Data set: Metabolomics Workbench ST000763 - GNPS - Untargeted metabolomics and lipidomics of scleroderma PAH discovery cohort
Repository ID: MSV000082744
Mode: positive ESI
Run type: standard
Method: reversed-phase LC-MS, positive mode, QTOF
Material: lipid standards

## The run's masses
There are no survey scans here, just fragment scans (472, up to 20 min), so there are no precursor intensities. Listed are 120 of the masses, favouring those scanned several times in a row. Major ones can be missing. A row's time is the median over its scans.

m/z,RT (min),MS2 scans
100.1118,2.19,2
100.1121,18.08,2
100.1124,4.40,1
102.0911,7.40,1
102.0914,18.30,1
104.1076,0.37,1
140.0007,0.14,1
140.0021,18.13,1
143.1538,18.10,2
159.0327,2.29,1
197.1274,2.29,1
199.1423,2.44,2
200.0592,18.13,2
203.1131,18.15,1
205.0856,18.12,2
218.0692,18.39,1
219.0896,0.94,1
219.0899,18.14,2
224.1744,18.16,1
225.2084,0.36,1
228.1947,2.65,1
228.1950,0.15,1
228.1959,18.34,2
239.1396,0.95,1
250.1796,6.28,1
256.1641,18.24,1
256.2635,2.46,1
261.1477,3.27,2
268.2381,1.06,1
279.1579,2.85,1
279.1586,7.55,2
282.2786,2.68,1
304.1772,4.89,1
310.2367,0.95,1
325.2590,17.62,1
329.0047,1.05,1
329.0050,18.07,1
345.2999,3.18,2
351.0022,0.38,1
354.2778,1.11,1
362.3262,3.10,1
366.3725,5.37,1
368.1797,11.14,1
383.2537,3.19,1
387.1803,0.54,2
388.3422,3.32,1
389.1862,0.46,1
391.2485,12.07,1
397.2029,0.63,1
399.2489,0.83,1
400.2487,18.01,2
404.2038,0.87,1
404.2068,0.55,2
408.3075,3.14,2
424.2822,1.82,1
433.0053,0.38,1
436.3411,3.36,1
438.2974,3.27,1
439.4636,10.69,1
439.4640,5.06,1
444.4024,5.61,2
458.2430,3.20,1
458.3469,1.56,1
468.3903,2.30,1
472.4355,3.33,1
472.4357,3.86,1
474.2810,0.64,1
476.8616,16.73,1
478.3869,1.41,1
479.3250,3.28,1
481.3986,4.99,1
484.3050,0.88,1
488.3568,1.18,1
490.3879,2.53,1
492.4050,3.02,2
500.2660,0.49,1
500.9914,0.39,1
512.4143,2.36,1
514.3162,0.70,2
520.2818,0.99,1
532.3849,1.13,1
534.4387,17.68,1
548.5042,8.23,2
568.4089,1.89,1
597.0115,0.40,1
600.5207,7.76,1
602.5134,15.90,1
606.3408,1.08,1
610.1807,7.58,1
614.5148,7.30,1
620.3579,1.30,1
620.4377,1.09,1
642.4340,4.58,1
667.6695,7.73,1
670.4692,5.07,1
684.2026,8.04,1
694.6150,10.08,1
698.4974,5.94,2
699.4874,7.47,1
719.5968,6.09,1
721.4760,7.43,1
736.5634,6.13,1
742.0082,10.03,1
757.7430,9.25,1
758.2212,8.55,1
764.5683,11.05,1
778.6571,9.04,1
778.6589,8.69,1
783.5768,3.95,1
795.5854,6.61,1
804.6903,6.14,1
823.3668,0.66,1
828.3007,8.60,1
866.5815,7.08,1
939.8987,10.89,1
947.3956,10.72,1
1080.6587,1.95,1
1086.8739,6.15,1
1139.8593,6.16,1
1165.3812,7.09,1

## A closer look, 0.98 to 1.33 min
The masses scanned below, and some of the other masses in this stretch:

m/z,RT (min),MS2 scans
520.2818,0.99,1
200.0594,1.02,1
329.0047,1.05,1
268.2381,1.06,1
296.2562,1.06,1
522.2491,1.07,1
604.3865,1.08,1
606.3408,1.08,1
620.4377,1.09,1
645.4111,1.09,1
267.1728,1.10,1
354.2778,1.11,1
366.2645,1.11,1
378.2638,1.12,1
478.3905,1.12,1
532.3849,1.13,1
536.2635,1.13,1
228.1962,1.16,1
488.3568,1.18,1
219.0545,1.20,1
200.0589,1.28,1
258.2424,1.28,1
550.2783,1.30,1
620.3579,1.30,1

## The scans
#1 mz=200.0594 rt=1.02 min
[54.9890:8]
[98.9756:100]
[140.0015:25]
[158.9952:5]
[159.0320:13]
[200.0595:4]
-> Likely calcium adduct ion: CaC7H14NO3+.

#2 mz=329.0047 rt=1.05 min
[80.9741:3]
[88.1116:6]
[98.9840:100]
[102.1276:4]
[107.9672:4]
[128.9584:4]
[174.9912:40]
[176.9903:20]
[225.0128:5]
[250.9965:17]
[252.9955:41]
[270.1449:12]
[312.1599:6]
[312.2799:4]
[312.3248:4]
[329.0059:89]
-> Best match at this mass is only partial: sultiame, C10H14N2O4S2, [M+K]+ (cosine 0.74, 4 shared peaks). Formula: undetermined. By mass alone: 88.1116 C5H14N+.

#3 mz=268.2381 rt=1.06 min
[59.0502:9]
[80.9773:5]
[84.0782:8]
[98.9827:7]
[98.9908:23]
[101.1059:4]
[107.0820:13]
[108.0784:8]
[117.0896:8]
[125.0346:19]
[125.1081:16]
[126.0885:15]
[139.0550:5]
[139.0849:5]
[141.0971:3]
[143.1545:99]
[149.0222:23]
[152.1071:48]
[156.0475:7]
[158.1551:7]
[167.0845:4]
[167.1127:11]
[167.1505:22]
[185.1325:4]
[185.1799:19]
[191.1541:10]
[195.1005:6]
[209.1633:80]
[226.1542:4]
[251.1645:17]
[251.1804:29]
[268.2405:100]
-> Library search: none. Formula: undetermined. By mass alone: 158.1551 C9H20NO+, 143.1545 C8H19N2+, 125.1081 C7H13N2+, 59.0502 C3H7O+.

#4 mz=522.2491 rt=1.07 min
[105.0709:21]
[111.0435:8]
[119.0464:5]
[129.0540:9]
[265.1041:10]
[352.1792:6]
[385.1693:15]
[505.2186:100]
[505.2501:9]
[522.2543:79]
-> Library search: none. Formula candidates: C22H40N3O9S+, score 0.19. By mass alone: 105.0709 C8H9+.

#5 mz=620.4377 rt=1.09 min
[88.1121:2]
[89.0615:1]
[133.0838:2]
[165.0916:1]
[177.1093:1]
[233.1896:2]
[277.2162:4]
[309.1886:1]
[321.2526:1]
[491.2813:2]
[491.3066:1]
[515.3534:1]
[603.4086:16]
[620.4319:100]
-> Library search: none. Formula: undetermined. Precursor loses NH3 to 603.4086. By mass alone: 88.1121 C5H14N+.

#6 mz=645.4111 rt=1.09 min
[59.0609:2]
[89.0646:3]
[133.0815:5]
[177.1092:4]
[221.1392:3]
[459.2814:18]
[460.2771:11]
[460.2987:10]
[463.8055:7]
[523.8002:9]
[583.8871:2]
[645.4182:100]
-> Ion formula C36H57N2O8+; adduct and structure open. Another ion of the same compound would help confirm this.

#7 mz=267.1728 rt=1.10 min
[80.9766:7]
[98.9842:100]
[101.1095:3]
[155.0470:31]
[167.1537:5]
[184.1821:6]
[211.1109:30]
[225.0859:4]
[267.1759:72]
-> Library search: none. Formula candidates: C12H28O4P+, score 0.30. Precursor loses C4H8 to 211.1109.

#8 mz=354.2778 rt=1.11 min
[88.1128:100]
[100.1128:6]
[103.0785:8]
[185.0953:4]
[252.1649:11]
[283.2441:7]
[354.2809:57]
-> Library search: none. Formula candidates: C24H36NO+, score 0.68. Top candidate: [M+H]+ of C24H35NO. Assuming C24H36NO+: assigned ions: 283.2441 C21H31+, 185.0953 C13H13O+, 100.1128 C6H14N+, 88.1128 C5H14N+.

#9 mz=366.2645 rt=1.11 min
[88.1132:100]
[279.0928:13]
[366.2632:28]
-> Best ion formula, uncertain: C21H36NO4+. This scan alone may not settle the call.
Peaks:
  m/z 366.2632 C21H36NO4+ precursor
  m/z 88.1132 C5H14N+

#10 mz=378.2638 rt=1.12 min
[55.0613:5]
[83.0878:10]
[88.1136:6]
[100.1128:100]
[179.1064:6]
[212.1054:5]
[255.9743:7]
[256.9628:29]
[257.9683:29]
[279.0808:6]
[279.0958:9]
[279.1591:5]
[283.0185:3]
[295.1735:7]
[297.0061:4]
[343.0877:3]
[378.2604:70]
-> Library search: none. Formula candidates: C22H36NO4+, score 0.12. By mass alone: 100.1128 C6H14N+.

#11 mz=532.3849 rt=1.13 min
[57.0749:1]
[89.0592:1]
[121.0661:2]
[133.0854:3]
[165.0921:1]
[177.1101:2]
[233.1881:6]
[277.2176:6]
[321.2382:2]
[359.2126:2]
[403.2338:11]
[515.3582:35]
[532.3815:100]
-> Likely CC(C)(C)CC(C)(C)c1ccc(OCCOCCOCCOCCOCCOCCOCCO)cc1 (C28H50O8, [M+NH4]+). Likely class: Benzene and substituted derivatives.
Peaks:
  m/z 532.3815 C28H54NO8+ precursor
  m/z 515.3582 C28H51O8+ (NH3 lost)
  m/z 403.2338 C20H35O8+ (piece *c1ccc(OCCOCCOCCOCCOCCOCCOCCO)cc1)
  m/z 277.2176 C18H29O2+ (piece *CCOCCOc1ccc(C(C)(C)CC(C)(C)C)cc1)
  m/z 165.0921 C10H13O2+
  m/z 121.0661 C8H9O+
Chance of each structure for C28H50O8 [M+NH4]+:
  0.75 CC(C)(C)CC(C)(C)c1ccc(OCCOCCOCCOCCOCCOCCOCCO)cc1
  0.04 CCCCCC(C)(C)c1ccc(OCCOCCOCCOCCOCCOCCOCCO)cc1
  0.21 not listed

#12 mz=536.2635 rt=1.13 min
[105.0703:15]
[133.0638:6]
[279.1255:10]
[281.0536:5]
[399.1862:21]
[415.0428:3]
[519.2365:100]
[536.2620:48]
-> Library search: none. Formula: undetermined. Precursor loses NH3 to 519.2365. By mass alone: 105.0703 C8H9+.

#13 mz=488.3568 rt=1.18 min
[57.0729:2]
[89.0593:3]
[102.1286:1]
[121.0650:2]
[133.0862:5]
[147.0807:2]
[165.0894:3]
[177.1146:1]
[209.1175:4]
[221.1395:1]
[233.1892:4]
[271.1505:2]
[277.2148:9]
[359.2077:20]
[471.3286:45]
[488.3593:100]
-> [M+NH4]+ of C26H46O7; a weak lead is CC(C)(C)CC(C)(C)c1ccc(OCCOCCOCCOCCOCCOCCO)cc1 or something close to it. Likely class: Benzene and substituted derivatives.
Peaks:
  m/z 488.3593 C26H50NO7+ precursor
  m/z 471.3286 C26H47O7+ (NH3 lost)
  m/z 359.2077 C18H31O7+
  m/z 233.1892 C16H25O+
  m/z 209.1175 C12H17O3+
  m/z 121.0650 C8H9O+
Chance of each structure for C26H46O7 [M+NH4]+:
  0.46 CC(C)(C)CC(C)(C)c1ccc(OCCOCCOCCOCCOCCOCCO)cc1
  0.54 not listed

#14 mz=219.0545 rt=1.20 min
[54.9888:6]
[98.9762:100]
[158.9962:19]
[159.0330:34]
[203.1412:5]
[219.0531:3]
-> Reads as metal adduct ion.

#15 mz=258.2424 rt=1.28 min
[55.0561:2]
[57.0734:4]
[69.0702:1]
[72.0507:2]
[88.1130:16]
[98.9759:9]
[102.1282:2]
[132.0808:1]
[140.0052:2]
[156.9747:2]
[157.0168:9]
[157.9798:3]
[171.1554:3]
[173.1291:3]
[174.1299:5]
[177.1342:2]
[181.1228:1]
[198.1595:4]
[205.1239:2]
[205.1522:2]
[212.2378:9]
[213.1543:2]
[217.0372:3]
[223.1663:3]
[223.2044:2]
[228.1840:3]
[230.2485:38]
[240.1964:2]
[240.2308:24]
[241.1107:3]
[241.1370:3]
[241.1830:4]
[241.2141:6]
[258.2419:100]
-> Likely formula C15H31NO2 ([M+H]+, ion C15H32NO2+). This scan alone may not settle the call.
Peaks:
  m/z 258.2419 C15H32NO2+ precursor
  m/z 240.2308 C15H30NO+ (H2O lost)
  m/z 230.2485 C14H32NO+ (CO lost)
  m/z 223.2044 C15H27O+ (H2O + NH3 lost)
  m/z 212.2378 C14H30N+ (CH2O2 lost)
  m/z 102.1282 C6H16N+
  m/z 88.1130 C5H14N+

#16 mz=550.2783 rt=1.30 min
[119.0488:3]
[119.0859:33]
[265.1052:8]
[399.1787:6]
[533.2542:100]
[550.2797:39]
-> Best ion formula, uncertain: C32H40NO7+.
Peaks:
  m/z 550.2797 C32H40NO7+ precursor
  m/z 533.2542 C32H37O7+ (NH3 lost)
  m/z 399.1787 C23H27O6+
  m/z 119.0859 C9H11+

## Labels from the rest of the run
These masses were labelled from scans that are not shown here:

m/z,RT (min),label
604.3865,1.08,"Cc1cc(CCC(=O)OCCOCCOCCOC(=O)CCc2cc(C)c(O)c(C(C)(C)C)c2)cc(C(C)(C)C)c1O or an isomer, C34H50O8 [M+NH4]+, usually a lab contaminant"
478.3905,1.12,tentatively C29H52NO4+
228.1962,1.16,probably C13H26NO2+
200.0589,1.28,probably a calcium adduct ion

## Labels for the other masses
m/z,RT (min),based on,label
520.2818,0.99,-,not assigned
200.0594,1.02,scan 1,probably a calcium adduct ion
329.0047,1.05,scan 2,not assigned
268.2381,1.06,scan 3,not assigned
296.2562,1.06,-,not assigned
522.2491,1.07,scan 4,not assigned
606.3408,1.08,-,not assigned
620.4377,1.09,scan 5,not assigned
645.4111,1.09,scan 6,probably C36H57N2O8+
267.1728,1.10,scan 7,not assigned
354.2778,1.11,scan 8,not assigned
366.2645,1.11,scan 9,tentatively C21H36NO4+
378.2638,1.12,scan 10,not assigned
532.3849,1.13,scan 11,"likely CC(C)(C)CC(C)(C)c1ccc(OCCOCCOCCOCCOCCOCCOCCO)cc1, C28H50O8 [M+NH4]+, usually a lab contaminant"
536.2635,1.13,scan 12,not assigned
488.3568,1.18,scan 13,"tentatively CC(C)(C)CC(C)(C)c1ccc(OCCOCCOCCOCCOCCOCCO)cc1 or an isomer, C26H46O7 [M+NH4]+, usually a lab contaminant"
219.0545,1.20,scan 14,probably a metal adduct ion
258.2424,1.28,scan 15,probably C15H31NO2 [M+H]+
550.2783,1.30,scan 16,tentatively C32H40NO7+
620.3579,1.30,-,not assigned